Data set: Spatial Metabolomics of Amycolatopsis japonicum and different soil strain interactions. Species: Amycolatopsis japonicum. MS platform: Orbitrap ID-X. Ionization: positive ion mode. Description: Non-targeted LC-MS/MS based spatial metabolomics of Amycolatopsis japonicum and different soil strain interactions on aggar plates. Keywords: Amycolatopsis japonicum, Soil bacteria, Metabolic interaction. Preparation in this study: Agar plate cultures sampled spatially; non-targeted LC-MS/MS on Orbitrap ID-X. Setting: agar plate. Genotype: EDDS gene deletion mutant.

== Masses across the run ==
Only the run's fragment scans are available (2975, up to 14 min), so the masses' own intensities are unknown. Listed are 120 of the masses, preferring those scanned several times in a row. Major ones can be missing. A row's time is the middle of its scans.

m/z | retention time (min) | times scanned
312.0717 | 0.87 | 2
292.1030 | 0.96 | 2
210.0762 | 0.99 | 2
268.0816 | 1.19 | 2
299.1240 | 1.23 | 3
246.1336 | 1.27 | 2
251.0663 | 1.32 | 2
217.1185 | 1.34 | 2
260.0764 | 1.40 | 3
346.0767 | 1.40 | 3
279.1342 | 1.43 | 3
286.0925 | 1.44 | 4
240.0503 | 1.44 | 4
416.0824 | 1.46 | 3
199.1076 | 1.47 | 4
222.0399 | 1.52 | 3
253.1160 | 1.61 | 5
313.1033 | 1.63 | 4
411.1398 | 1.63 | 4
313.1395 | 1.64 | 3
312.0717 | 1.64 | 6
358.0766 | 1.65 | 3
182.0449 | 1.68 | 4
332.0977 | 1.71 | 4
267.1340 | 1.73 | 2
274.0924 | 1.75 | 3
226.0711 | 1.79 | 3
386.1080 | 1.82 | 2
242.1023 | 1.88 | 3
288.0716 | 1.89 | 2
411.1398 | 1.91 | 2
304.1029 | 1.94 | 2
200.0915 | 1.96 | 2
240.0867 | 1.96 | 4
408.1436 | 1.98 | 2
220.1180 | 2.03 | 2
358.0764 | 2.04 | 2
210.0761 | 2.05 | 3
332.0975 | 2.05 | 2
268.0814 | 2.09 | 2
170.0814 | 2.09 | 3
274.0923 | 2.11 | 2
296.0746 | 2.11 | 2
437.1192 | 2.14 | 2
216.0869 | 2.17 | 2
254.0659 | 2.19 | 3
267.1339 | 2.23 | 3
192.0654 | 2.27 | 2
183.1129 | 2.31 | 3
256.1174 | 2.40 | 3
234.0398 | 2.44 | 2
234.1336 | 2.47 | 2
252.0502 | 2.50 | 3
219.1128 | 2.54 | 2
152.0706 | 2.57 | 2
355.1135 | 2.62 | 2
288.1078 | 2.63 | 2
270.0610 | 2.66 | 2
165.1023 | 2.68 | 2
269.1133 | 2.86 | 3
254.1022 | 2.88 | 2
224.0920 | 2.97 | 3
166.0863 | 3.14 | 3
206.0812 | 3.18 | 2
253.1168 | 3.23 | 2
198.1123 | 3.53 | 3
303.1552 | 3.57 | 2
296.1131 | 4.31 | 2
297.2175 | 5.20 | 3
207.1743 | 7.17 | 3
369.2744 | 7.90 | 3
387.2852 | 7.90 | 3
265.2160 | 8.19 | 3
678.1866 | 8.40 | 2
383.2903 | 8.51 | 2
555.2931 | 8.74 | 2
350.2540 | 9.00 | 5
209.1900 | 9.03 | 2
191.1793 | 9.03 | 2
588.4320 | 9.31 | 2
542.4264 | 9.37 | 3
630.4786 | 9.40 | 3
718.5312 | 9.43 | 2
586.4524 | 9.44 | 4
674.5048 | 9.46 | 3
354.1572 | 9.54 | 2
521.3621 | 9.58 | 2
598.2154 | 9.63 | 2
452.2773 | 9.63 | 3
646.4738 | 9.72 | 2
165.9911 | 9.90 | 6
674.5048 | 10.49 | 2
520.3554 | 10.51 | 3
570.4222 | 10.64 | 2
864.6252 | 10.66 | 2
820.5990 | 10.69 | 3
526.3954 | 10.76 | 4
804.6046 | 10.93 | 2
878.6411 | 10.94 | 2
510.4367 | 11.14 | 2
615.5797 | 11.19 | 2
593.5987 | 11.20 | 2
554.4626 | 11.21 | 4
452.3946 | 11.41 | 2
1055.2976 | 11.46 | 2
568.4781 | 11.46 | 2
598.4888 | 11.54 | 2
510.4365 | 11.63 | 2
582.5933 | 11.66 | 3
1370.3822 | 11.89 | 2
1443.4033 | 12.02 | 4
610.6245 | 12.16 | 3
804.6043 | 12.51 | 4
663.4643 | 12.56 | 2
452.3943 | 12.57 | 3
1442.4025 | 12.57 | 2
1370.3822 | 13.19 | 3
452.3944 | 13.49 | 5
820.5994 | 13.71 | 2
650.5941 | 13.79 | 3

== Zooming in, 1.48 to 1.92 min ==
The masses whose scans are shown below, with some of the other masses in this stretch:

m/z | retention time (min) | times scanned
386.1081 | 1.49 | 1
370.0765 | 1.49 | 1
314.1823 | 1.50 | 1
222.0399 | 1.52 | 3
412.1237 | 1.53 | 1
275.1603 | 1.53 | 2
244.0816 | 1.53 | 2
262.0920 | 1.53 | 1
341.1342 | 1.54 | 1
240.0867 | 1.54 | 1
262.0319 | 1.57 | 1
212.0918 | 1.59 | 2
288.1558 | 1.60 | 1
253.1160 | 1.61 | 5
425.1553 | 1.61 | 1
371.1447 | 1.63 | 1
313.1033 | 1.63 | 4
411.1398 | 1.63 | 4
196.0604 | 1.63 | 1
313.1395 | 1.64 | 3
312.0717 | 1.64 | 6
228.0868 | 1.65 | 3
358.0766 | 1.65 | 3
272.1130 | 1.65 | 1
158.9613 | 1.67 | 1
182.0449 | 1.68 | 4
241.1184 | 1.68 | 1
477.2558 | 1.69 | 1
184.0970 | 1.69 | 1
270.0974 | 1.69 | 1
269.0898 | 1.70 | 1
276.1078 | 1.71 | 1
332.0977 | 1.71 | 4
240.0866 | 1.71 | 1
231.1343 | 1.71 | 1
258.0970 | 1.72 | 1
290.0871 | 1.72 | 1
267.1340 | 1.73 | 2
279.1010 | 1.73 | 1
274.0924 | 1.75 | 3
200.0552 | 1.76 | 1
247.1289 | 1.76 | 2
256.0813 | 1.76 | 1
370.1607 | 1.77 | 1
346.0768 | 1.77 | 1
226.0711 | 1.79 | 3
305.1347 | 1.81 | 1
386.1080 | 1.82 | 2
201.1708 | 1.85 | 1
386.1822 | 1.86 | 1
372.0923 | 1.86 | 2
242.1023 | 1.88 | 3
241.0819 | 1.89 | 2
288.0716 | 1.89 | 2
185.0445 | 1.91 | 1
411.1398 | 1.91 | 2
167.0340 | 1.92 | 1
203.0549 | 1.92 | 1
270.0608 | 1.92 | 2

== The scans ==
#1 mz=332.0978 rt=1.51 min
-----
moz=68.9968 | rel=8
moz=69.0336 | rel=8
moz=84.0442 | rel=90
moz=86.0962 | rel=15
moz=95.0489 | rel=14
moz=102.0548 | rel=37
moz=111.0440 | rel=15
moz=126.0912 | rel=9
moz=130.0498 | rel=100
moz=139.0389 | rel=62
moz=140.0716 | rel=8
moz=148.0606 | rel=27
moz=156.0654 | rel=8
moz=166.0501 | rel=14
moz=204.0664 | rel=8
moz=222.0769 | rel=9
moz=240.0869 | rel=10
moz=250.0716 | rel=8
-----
Composition C13H18NO9+; not identified further. Estimated probability 1.00.
Peaks:
- 240.0869: C11H14NO5+ loss of C2H4O4
- 166.0501: C8H8NO3+ loss of C5H10O6
- 156.0654: C7H10NO3+ loss of C6H8O6
- 148.0606: C5H10NO4+ loss of C8H8O5
- 139.0389: C7H7O3+ loss of C6H11NO6
- 130.0498: C5H8NO3+
- 126.0912: C7H12NO+
- 111.0440: C6H7O2+
- 102.0548: C4H8NO2+
- 95.0489: C6H7O+
- 86.0962: C5H12N+
- 84.0442: C4H6NO+
- 69.0336: C4H5O+
- 68.9968: C3HO2+

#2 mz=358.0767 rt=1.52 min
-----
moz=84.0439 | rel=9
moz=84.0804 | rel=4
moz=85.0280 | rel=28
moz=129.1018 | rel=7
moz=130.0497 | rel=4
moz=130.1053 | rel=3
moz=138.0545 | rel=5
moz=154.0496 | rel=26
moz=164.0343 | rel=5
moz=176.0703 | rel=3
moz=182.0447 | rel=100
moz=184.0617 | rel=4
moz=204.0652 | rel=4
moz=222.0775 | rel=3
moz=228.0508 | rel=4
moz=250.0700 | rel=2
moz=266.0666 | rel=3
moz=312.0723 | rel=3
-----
Ion C14H16NO10+, likely [M+H]+ of C14H15NO10; structure open. Estimated probability 0.74.
Peaks:
- 228.0508: C9H10NO6+ loss of C5H6O4
- 204.0652: C11H10NO3+ loss of C3H6O7
- 182.0447: C8H8NO4+ loss of C6H8O6
- 164.0343: C8H6NO3+ loss of C6H10O7
- 154.0496: C7H8NO3+
- 138.0545: C7H8NO2+
- 130.0497: C5H8NO3+
- 85.0280: C4H5O2+
- 84.0804: C5H10N+
- 84.0439: C4H6NO+

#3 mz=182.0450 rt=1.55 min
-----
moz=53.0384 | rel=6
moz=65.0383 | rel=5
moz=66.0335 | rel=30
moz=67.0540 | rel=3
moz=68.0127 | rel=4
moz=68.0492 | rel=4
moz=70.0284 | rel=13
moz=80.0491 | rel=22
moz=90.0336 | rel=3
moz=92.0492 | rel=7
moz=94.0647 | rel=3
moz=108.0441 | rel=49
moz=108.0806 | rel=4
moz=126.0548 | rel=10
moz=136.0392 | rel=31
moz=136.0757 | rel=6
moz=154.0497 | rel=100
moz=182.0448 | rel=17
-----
Composition C8H8NO4+; not identified further. Estimated probability 1.00. Class: Pyridines and derivatives.
Peaks:
- 182.0448: C8H8NO4+ (precursor)
- 154.0497: C7H8NO3+ loss of CO
- 136.0392: C7H6NO2+ loss of CH2O2
- 126.0548: C6H8NO2+ loss of C2O2
- 108.0441: C6H6NO+ loss of C2H2O3
- 92.0492: C6H6N+ loss of C2H2O4
- 80.0491: C5H6N+ loss of C3H2O4
- 70.0284: C3H4NO+ loss of C5H4O3
- 68.0492: C4H6N+ loss of C4H2O4
- 68.0127: C3H2NO+ loss of C5H6O3
- 66.0335: C4H4N+ loss of C4H4O4
- 65.0383: C5H5+ loss of C3H3NO4
- 53.0384: C4H5+ loss of C4H3NO4

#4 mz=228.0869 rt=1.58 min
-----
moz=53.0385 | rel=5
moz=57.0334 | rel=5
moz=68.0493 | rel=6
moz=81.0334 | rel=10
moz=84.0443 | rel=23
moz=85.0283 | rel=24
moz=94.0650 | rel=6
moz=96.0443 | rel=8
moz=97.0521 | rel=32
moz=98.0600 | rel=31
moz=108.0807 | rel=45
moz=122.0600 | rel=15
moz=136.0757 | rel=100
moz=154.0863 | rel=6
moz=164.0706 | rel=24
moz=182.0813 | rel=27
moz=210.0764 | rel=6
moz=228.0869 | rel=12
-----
Composition C10H14NO5+; not identified further. Estimated probability 1.00. Class: Carboxylic acids and derivatives.
Peaks:
- 228.0869: C10H14NO5+ (precursor)
- 210.0764: C10H12NO4+ loss of H2O
- 182.0813: C9H12NO3+ loss of CH2O2
- 164.0706: C9H10NO2+ loss of CH2O2 + H2O
- 154.0863: C8H12NO2+ loss of C2H2O3
- 136.0757: C8H10NO+ loss of C2H4O4
- 122.0600: C7H8NO+ loss of C3H6O4
- 108.0807: C7H10N+ loss of C3H4O5
- 98.0600: C5H8NO+ loss of C5H6O4
- 96.0443: C5H6NO+ loss of C5H8O4
- 94.0650: C6H8N+ loss of C4H6O5
- 85.0283: C4H5O2+ loss of C6H9NO3
- 84.0443: C4H6NO+ loss of C6H8O4
- 81.0334: C5H5O+ loss of C5H9NO4
- 68.0493: C4H6N+ loss of C6H8O5
- 57.0334: C3H5O+ loss of C7H9NO4
- 53.0385: C4H5+ loss of C6H9NO5

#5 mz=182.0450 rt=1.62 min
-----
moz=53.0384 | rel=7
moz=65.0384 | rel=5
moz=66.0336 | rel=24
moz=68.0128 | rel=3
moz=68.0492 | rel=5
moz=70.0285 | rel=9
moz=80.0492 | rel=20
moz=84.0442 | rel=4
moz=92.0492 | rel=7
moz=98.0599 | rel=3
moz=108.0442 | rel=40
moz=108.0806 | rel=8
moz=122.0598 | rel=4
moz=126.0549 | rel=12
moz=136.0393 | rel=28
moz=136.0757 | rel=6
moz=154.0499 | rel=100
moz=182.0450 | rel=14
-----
Composition C8H8NO4+; not identified further. Estimated probability 1.00. Class: Pyridines and derivatives.
Peaks:
- 182.0450: C8H8NO4+ (precursor)
- 154.0499: C7H8NO3+ loss of CO
- 136.0393: C7H6NO2+ loss of CH2O2
- 126.0549: C6H8NO2+ loss of C2O2
- 108.0442: C6H6NO+ loss of C2H2O3
- 92.0492: C6H6N+ loss of C2H2O4
- 84.0442: C4H6NO+ loss of C4H2O3
- 80.0492: C5H6N+ loss of C3H2O4
- 70.0285: C3H4NO+ loss of C5H4O3
- 68.0492: C4H6N+ loss of C4H2O4
- 66.0336: C4H4N+ loss of C4H4O4
- 65.0384: C5H5+ loss of C3H3NO4
- 53.0384: C4H5+ loss of C4H3NO4

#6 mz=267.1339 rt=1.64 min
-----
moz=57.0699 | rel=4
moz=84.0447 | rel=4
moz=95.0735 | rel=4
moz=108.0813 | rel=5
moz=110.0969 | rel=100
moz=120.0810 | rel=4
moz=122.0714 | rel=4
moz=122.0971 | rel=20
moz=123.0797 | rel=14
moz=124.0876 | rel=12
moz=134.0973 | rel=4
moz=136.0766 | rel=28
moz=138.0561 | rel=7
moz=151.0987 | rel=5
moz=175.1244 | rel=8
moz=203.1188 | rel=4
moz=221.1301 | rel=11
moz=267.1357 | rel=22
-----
Ion C13H19N2O4+, likely [M+H]+ of C13H18N2O4; structure open. Estimated probability 0.80.
Peaks:
- 267.1357: C13H19N2O4+ (precursor)
- 123.0797: C8H11O+ loss of C5H8N2O3
- 122.0971: C8H12N+ loss of C5H7NO4
- 120.0810: C8H10N+ loss of C5H9NO4
- 110.0969: C7H12N+ loss of C6H7NO4
- 108.0813: C7H10N+ loss of C6H9NO4
- 84.0447: C4H6NO+ loss of C9H13NO3

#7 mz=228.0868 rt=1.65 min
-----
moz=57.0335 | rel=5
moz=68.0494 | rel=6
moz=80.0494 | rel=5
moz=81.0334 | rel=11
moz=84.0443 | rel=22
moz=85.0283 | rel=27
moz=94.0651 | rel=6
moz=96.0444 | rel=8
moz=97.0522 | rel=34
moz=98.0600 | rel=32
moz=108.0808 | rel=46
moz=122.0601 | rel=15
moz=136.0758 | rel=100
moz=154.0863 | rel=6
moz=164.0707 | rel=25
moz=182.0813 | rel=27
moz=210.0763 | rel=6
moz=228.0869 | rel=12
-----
Composition C10H14NO5+; not identified further. Estimated probability 1.00. Class: Carboxylic acids and derivatives.
Peaks:
- 228.0869: C10H14NO5+ (precursor)
- 210.0763: C10H12NO4+ loss of H2O
- 182.0813: C9H12NO3+ loss of CH2O2
- 164.0707: C9H10NO2+ loss of CH2O2 + H2O
- 154.0863: C8H12NO2+ loss of C2H2O3
- 136.0758: C8H10NO+ loss of C2H4O4
- 122.0601: C7H8NO+ loss of C3H6O4
- 108.0808: C7H10N+ loss of C3H4O5
- 98.0600: C5H8NO+ loss of C5H6O4
- 96.0444: C5H6NO+ loss of C5H8O4
- 94.0651: C6H8N+ loss of C4H6O5
- 85.0283: C4H5O2+ loss of C6H9NO3
- 84.0443: C4H6NO+ loss of C6H8O4
- 81.0334: C5H5O+ loss of C5H9NO4
- 80.0494: C5H6N+ loss of C5H8O5
- 68.0494: C4H6N+ loss of C6H8O5
- 57.0335: C3H5O+ loss of C7H9NO4

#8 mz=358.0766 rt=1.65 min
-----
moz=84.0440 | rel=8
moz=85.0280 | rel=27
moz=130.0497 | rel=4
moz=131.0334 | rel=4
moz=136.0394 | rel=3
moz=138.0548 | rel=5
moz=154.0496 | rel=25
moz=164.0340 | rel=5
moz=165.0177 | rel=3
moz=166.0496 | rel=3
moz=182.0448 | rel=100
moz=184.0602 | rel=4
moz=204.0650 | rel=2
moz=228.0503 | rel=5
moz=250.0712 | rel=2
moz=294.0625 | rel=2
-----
Composition C14H16NO10+; not identified further. Estimated probability 0.97.
Peaks:
- 228.0503: C9H10NO6+ loss of C5H6O4
- 182.0448: C8H8NO4+ loss of C6H8O6
- 164.0340: C8H6NO3+ loss of C6H10O7
- 154.0496: C7H8NO3+
- 138.0548: C7H8NO2+
- 85.0280: C4H5O2+
- 84.0440: C4H6NO+

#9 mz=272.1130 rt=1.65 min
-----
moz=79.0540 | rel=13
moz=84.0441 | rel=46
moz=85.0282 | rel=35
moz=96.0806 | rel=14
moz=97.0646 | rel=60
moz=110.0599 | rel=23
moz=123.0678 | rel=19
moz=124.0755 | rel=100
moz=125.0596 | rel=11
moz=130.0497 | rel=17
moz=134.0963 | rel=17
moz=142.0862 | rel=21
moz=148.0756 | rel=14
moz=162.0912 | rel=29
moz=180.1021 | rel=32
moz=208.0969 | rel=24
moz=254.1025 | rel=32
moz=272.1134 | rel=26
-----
Ion C12H18NO6+, likely [M+H]+ of C12H17NO6; structure open. Estimated probability 0.75. Class: Carboxylic acids and derivatives.
Peaks:
- 272.1134: C12H18NO6+ (precursor)
- 254.1025: C12H16NO5+ loss of H2O
- 208.0969: C11H14NO3+ loss of CH2O2 + H2O
- 180.1021: C10H14NO2+ loss of C2H4O4
- 162.0912: C10H12NO+ loss of C2H6O5
- 148.0756: C9H10NO+ loss of C3H8O5
- 142.0862: C7H12NO2+ loss of C5H6O4
- 134.0963: C9H12N+ loss of C3H6O6
- 130.0497: C5H8NO3+ loss of C7H10O3
- 125.0596: C7H9O2+ loss of C5H9NO4
- 124.0755: C7H10NO+ loss of C5H8O5
- 123.0678: C7H9NO+•
- 110.0599: C6H8NO+ loss of C6H10O5
- 97.0646: C6H9O+ loss of C6H9NO5
- 96.0806: C6H10N+ loss of C6H8O6
- 85.0282: C4H5O2+ loss of C8H13NO4
- 84.0441: C4H6NO+ loss of C8H12O5
- 79.0540: C6H7+ loss of C6H11NO6

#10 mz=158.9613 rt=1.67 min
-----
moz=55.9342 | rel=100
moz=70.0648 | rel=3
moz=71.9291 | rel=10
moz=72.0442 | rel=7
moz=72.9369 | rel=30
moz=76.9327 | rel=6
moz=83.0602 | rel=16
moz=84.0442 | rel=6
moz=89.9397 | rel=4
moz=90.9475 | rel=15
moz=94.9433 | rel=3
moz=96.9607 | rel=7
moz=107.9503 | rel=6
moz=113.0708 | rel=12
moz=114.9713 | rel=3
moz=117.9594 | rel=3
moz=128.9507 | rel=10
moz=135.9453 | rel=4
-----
Likely salt cluster ion. Estimated probability 0.80.

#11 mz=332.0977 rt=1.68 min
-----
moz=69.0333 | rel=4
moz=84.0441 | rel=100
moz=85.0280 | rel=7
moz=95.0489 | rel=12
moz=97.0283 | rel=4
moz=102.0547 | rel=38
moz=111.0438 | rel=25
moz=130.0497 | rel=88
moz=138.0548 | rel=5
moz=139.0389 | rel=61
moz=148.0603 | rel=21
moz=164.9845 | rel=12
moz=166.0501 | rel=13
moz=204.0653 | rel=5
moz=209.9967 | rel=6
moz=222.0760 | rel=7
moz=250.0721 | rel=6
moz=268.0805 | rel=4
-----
Composition C13H18NO9+; not identified further. Estimated probability 1.00. Class: Carboxylic acids and derivatives.
Peaks:
- 268.0805: C12H14NO6+ loss of CH2O2 + H2O
- 222.0760: C11H12NO4+ loss of C2H6O5
- 204.0653: C11H10NO3+
- 166.0501: C8H8NO3+ loss of C5H10O6
- 148.0603: C5H10NO4+ loss of C8H8O5
- 139.0389: C7H7O3+ loss of C6H11NO6
- 138.0548: C7H8NO2+ loss of C6H10O7
- 130.0497: C5H8NO3+
- 111.0438: C6H7O2+
- 102.0547: C4H8NO2+
- 97.0283: C5H5O2+
- 95.0489: C6H7O+
- 85.0280: C4H5O2+
- 84.0441: C4H6NO+
- 69.0333: C4H5O+

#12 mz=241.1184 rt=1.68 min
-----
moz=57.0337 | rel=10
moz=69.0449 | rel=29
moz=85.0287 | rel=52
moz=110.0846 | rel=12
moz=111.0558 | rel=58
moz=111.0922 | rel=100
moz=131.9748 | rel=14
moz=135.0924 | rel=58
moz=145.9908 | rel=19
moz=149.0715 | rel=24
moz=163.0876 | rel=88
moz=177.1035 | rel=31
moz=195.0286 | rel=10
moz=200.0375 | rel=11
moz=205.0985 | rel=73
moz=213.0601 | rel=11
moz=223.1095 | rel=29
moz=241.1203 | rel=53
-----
By mass alone: 85.0287 C4H5O2+, 69.0449 C3H5N2+, 57.0337 C3H5O+. No confident formula. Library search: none.

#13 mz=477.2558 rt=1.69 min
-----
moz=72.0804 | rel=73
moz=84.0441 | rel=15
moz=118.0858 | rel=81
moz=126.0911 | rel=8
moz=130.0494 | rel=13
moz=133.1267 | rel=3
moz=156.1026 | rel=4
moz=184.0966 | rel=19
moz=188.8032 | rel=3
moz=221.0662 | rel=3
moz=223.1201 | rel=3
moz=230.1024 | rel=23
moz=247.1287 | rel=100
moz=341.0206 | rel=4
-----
By mass alone: 130.0494 C5H8NO3+, 126.0911 C7H12NO+, 118.0858 C5H12NO2+, 84.0441 C4H6NO+, 72.0804 C4H10N+. Candidate ion formulas, none certain: C20H37N4O9+ 0.33. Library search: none.

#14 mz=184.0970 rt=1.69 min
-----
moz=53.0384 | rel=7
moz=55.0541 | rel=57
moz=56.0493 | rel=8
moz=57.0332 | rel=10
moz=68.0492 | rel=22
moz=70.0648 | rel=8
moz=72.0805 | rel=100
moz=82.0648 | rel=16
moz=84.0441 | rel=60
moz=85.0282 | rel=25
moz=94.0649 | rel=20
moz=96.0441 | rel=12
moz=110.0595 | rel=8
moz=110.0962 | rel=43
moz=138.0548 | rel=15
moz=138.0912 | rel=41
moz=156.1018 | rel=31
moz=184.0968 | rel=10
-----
Composition C9H14NO3+; not identified further. Estimated probability 0.98.
Peaks:
- 184.0968: C9H14NO3+ (precursor)
- 156.1018: C8H14NO2+ loss of CO
- 138.0912: C8H12NO+ loss of CH2O2
- 138.0548: C7H8NO2+ loss of C2H6O
- 110.0962: C7H12N+ loss of C2H2O3
- 110.0595: C6H8NO+ loss of C3H6O2
- 96.0441: C5H6NO+ loss of C4H8O2
- 94.0649: C6H8N+ loss of C3H6O3
- 85.0282: C4H5O2+ loss of C5H9NO
- 84.0441: C4H6NO+ loss of C5H8O2
- 82.0648: C5H8N+ loss of C4H6O3
- 72.0805: C4H10N+ loss of C5H4O3
- 70.0648: C4H8N+ loss of C5H6O3
- 68.0492: C4H6N+ loss of C5H8O3
- 57.0332: C3H5O+ loss of C6H9NO2
- 56.0493: C3H6N+ loss of C6H8O3
- 55.0541: C4H7+ loss of C5H7NO3
- 53.0384: C4H5+ loss of C5H9NO3

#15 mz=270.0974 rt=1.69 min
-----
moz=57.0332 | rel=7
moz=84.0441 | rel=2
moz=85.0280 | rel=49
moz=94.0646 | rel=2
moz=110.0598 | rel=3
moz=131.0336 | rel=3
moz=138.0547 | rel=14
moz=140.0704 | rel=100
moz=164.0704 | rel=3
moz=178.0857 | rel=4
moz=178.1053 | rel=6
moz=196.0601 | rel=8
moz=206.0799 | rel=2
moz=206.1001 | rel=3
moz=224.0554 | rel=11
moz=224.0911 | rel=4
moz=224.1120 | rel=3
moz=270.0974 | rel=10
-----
Ion C12H16NO6+, likely [M+H]+ of C12H15NO6; structure open. Estimated probability 0.95. Class: Carboxylic acids and derivatives.
Peaks:
- 270.0974: C12H16NO6+ (precursor)
- 224.0554: C10H10NO5+ loss of C2H6O
- 196.0601: C9H10NO4+ loss of C3H6O2
- 178.0857: C10H12NO2+ loss of C2H4O4
- 140.0704: C7H10NO2+ loss of C5H6O4
- 138.0547: C7H8NO2+ loss of C5H8O4
- 85.0280: C4H5O2+ loss of C8H11NO4
- 57.0332: C3H5O+

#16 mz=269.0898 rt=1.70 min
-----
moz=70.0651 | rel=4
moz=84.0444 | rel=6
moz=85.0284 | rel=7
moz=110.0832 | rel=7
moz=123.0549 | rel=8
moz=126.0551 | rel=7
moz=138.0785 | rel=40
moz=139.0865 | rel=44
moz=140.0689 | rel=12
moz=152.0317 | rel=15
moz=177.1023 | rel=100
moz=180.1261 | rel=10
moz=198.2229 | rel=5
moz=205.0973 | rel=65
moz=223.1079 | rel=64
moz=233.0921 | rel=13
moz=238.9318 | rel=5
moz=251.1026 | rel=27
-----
Best ion formula, uncertain: C10H18KN2O4+. This ion alone may not settle the call.

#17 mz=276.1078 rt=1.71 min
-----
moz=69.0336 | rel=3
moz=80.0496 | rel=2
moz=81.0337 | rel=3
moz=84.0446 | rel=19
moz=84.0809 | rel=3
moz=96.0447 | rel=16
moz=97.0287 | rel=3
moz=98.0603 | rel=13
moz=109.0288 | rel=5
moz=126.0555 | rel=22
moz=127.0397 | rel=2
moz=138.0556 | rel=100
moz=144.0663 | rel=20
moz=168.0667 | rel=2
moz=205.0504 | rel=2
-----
Composition C11H18NO7+; not identified further. Estimated probability 1.00. Class: Organooxygen compounds.
Peaks:
- 138.0556: C7H8NO2+ loss of C4H10O5
- 126.0555: C6H8NO2+ loss of C5H10O5
- 109.0288: C6H5O2+ loss of C5H13NO5
- 98.0603: C5H8NO+ loss of C6H10O6
- 96.0447: C5H6NO+ loss of C6H12O6
- 84.0446: C4H6NO+ loss of C7H12O6

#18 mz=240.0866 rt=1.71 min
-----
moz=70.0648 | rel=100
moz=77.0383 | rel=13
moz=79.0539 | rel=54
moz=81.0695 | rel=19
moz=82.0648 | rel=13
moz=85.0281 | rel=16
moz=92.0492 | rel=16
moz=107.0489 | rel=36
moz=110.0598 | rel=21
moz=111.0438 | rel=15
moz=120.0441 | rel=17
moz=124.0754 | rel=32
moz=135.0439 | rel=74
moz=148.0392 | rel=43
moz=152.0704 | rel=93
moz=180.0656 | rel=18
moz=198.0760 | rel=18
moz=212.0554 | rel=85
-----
Composition C11H14NO5+; not identified further. Estimated probability 1.00.
Peaks:
- 212.0554: C9H10NO5+ loss of C2H4
- 198.0760: C9H12NO4+ loss of C2H2O
- 180.0656: C9H10NO3+ loss of C2H4O2
- 152.0704: C8H10NO2+ loss of C3H4O3
- 148.0392: C8H6NO2+ loss of C3H8O3
- 135.0439: C8H7O2+ loss of C3H7NO3
- 124.0754: C7H10NO+ loss of C4H4O4
- 120.0441: C7H6NO+ loss of C4H8O4
- 111.0438: C6H7O2+ loss of C5H7NO3
- 110.0598: C6H8NO+ loss of C5H6O4
- 107.0489: C7H7O+ loss of C4H7NO4
- 92.0492: C6H6N+ loss of C5H8O5
- 85.0281: C4H5O2+ loss of C7H9NO3
- 82.0648: C5H8N+ loss of C6H6O5
- 81.0695: C6H9+ loss of C5H5NO5
- 79.0539: C6H7+ loss of C5H7NO5
- 77.0383: C6H5+ loss of C5H9NO5
- 70.0648: C4H8N+ loss of C7H6O5

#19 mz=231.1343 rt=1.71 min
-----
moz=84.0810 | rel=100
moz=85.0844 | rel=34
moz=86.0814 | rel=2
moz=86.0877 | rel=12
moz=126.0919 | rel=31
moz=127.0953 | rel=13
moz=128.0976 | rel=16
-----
[M+H]+ of C10H18N2O4, probably N,N'-Diacetyl-lysine, CC(=O)NCCCCC(NC(C)=O)C(=O)O. Estimated probability 0.75.
Candidates for C10H18N2O4 [M+H]+, with the chance of each:
- N,N'-Diacetyl-lysine, CC(=O)NCCCCC(NC(C)=O)C(=O)O 0.75
- something else 0.25
Peaks:
- 126.0919: C7H12NO+ loss of C3H7NO3
- 84.0810: C5H10N+ loss of C5H9NO4

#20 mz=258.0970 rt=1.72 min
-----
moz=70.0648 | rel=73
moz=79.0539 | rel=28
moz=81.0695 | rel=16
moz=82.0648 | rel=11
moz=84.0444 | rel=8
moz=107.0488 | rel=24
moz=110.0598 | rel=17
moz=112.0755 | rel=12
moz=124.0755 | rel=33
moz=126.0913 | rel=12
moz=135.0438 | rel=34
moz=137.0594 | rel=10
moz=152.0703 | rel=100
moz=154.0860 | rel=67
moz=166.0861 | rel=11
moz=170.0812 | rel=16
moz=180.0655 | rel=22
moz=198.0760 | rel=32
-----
Ion C11H16NO6+, likely [M+H]+ of C11H15NO6; structure open. Estimated probability 0.81. Class: Carboxylic acids and derivatives.
Peaks:
- 198.0760: C9H12NO4+ loss of C2H4O2
- 180.0655: C9H10NO3+ loss of C2H6O3
- 170.0812: C8H12NO3+ loss of C3H4O3
- 166.0861: C9H12NO2+ loss of C2H4O4
- 154.0860: C8H12NO2+ loss of C3H4O4
- 152.0703: C8H10NO2+ loss of C3H6O4
- 137.0594: C8H9O2+ loss of C3H7NO4
- 135.0438: C8H7O2+ loss of C3H9NO4
- 126.0913: C7H12NO+ loss of C4H4O5
- 124.0755: C7H10NO+ loss of C4H6O5
- 112.0755: C6H10NO+ loss of C5H6O5
- 110.0598: C6H8NO+ loss of C5H8O5
- 107.0488: C7H7O+ loss of C4H9NO5
- 84.0444: C4H6NO+ loss of C7H10O5
- 82.0648: C5H8N+ loss of C6H8O6
- 81.0695: C6H9+ loss of C5H7NO6
- 79.0539: C6H7+ loss of C5H9NO6
- 70.0648: C4H8N+ loss of C7H8O6

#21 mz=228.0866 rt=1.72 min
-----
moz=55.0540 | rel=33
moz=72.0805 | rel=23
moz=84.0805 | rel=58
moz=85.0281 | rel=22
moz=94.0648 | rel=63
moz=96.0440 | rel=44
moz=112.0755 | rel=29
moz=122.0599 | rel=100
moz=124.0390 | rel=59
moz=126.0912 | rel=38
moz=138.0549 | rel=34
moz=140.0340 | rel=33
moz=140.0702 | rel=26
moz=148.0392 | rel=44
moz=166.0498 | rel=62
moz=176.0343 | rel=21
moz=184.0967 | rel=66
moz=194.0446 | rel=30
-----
Composition C10H14NO5+; not identified further. Estimated probability 0.98.
Peaks:
- 194.0446: C9H8NO4+
- 184.0967: C9H14NO3+ loss of CO2
- 176.0343: C9H6NO3+
- 166.0498: C8H8NO3+ loss of C2H6O2
- 148.0392: C8H6NO2+
- 140.0702: C7H10NO2+ loss of C3H4O3
- 140.0340: C6H6NO3+ loss of C4H8O2
- 138.0549: C7H8NO2+ loss of C3H6O3
- 126.0912: C7H12NO+ loss of C3H2O4
- 124.0390: C6H6NO2+ loss of C4H8O3
- 122.0599: C7H8NO+ loss of C3H6O4
- 112.0755: C6H10NO+ loss of C4H4O4
- 96.0440: C5H6NO+ loss of C5H8O4
- 94.0648: C6H8N+ loss of C4H6O5
- 85.0281: C4H5O2+ loss of C6H9NO3
- 84.0805: C5H10N+ loss of C5H4O5
- 72.0805: C4H10N+ loss of C6H4O5
- 55.0540: C4H7+ loss of C6H7NO5

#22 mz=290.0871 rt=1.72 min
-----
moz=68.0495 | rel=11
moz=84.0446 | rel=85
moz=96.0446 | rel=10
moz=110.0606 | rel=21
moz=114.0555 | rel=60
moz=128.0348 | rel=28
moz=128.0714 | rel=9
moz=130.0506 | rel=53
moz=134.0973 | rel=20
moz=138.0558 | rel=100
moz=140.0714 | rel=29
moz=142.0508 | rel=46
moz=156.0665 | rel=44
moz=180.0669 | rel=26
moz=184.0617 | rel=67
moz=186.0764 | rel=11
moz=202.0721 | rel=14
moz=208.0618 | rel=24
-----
Composition C11H16NO8+; not identified further. This ion alone may not settle the call.

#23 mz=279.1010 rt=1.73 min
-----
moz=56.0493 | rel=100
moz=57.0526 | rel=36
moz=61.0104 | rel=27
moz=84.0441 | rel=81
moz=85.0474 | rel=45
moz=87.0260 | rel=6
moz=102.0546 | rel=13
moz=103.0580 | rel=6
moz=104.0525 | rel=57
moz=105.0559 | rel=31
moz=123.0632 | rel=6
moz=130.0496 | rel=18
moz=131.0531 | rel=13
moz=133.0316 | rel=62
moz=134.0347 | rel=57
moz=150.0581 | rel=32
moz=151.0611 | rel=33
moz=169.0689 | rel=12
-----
[M+H]+ of C10H18N2O5S. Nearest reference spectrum gamma-Glutamylmethionine, CSCCC(N=C(O)CCC(N)C(=O)O)C(=O)O; the fit is partial, so an isomer is as likely.
Peaks:
- 150.0581: C5H12NO2S+ loss of C5H7NO3
- 133.0316: C5H9O2S+ loss of C5H10N2O3
- 130.0496: C5H8NO3+ loss of C5H11NO2S
- 104.0525: C4H10NS+ loss of C6H9NO5
- 102.0546: C4H8NO2+ loss of C6H11NO3S
- 87.0260: C4H7S+ loss of C6H12N2O5
- 84.0441: C4H6NO+ loss of C6H13NO4S
- 61.0104: C2H5S+
- 56.0493: C3H6N+

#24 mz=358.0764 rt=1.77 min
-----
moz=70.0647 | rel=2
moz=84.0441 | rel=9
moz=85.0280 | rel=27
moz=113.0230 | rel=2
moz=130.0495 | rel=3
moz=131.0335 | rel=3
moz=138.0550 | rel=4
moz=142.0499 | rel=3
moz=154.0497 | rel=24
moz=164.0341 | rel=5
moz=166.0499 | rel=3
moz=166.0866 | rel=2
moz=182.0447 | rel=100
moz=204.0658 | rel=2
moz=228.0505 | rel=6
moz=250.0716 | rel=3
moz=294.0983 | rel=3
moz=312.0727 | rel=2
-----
Ion C14H16NO10+, likely [M+H]+ of C14H15NO10; structure open. Estimated probability 0.74.
Peaks:
- 228.0505: C9H10NO6+ loss of C5H6O4
- 182.0447: C8H8NO4+ loss of C6H8O6
- 164.0341: C8H6NO3+ loss of C6H10O7
- 154.0497: C7H8NO3+
- 138.0550: C7H8NO2+
- 85.0280: C4H5O2+
- 84.0441: C4H6NO+

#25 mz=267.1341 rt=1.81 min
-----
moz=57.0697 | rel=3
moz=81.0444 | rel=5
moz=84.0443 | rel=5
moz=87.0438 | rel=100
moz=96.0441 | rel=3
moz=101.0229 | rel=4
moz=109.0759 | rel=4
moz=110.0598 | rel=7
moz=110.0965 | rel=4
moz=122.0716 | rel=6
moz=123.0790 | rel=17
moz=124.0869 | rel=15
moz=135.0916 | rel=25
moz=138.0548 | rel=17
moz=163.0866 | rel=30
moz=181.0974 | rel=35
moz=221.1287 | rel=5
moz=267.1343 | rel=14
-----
Best ion formula, uncertain: C13H19N2O4+. This ion alone may not settle the call. Estimated probability 0.84.
Peaks:
- 267.1343: C13H19N2O4+ (precursor)
- 221.1287: C12H17N2O2+ loss of CH2O2
- 181.0974: C9H13N2O2+ loss of C4H6O2
- 163.0866: C9H11N2O+ loss of C4H8O3
- 138.0548: C7H8NO2+ loss of C6H11NO2
- 135.0916: C8H11N2+ loss of C5H8O4
- 110.0598: C6H8NO+ loss of C7H11NO3
- 87.0438: C4H7O2+ loss of C9H12N2O2
- 84.0443: C4H6NO+ loss of C9H13NO3
- 81.0444: C4H5N2+ loss of C9H14O4

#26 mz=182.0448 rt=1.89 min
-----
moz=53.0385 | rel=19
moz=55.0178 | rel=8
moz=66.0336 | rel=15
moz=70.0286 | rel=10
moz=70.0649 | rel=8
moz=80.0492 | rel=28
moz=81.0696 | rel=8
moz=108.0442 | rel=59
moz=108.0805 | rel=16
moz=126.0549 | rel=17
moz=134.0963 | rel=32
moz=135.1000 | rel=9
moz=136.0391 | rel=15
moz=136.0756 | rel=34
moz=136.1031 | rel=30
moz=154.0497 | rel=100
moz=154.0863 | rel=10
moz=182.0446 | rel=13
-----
Ion C8H8NO4+, likely [M+H]+ of C8H7NO4; structure open. Estimated probability 0.93.
Peaks:
- 182.0446: C8H8NO4+ (precursor)
- 154.0497: C7H8NO3+ loss of CO
- 136.0391: C7H6NO2+ loss of CH2O2
- 126.0549: C6H8NO2+ loss of C2O2
- 108.0442: C6H6NO+ loss of C2H2O3
- 80.0492: C5H6N+ loss of C3H2O4
- 70.0286: C3H4NO+ loss of C5H4O3
- 66.0336: C4H4N+ loss of C4H4O4
- 55.0178: C3H3O+ loss of C5H5NO3
- 53.0385: C4H5+ loss of C4H3NO4

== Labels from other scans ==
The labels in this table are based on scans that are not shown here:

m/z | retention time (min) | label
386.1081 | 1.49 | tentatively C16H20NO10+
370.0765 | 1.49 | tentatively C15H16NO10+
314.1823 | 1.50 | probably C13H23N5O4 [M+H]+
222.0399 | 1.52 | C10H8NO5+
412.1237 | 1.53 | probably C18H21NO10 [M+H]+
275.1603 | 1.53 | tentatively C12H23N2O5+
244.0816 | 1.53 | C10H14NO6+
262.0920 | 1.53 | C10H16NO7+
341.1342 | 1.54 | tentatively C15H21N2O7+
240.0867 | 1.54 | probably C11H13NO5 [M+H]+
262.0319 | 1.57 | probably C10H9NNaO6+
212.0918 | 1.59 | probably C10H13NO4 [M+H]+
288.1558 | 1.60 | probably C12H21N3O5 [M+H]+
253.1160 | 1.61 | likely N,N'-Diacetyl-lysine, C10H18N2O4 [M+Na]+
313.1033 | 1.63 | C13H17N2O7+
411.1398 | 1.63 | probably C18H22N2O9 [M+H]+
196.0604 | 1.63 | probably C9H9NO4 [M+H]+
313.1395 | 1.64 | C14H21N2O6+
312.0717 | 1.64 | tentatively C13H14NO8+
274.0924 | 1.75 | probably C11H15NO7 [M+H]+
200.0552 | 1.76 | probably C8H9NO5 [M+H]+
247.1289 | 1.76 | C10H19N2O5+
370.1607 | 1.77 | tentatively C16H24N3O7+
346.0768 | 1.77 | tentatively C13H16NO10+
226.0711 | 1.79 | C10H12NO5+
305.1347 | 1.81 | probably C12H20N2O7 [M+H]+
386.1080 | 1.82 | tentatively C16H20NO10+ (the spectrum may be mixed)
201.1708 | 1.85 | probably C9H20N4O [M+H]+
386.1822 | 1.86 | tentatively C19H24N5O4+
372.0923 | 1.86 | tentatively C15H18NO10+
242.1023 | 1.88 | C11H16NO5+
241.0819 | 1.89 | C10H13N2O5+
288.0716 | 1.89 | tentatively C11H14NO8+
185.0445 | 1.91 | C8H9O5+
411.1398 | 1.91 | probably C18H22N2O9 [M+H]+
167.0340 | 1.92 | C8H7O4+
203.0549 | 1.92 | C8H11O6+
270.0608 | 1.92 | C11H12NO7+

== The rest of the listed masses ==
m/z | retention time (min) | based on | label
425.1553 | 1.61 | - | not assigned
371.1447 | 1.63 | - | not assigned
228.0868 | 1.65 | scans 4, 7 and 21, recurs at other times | C10H14NO5+ (perhaps background, or a peak's tail)
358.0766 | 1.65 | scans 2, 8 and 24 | probably C14H15NO10 [M+H]+
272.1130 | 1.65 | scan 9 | probably C12H17NO6 [M+H]+
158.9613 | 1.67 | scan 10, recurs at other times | probably a salt cluster ion (perhaps background, or a peak's tail)
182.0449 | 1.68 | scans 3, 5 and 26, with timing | probably [M+H-H2O]+ of the molecule that gives 200.0552 (C8H9NO5)
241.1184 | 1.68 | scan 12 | not assigned
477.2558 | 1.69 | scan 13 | not assigned
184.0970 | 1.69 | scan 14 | C9H14NO3+
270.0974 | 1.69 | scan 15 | probably C12H15NO6 [M+H]+
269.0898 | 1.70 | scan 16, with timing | probably [M+K]+ of the molecule that gives 231.1343 (likely N,N'-Diacetyl-lysine)
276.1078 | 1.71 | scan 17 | C11H18NO7+
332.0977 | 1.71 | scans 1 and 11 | C13H18NO9+
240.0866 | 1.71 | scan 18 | C11H14NO5+
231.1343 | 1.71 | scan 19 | likely N,N'-Diacetyl-lysine, C10H18N2O4 [M+H]+
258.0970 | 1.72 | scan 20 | probably C11H15NO6 [M+H]+
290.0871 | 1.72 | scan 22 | probably C11H16NO8+
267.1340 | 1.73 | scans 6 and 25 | probably C13H18N2O4 [M+H]+
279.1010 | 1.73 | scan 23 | tentatively gamma-Glutamylmethionine or an isomer, C10H18N2O5S [M+H]+
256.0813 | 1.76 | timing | probably [M+H-H2O]+ of the molecule that gives 274.0924 (C11H15NO7)

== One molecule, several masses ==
- At 1.71 min, 2 masses probably come from one molecule, likely N,N'-Diacetyl-lysine (C10H18N2O4): 231.1343 [M+H]+ and 269.0898 [M+K]+.
- At 1.75 min, 2 masses probably come from one molecule, C11H15NO7: 274.0924 [M+H]+ and 256.0813 [M+H-H2O]+.
- At 1.76 min, 2 masses probably come from one molecule, C8H9NO5: 200.0552 [M+H]+ and 182.0449 [M+H-H2O]+.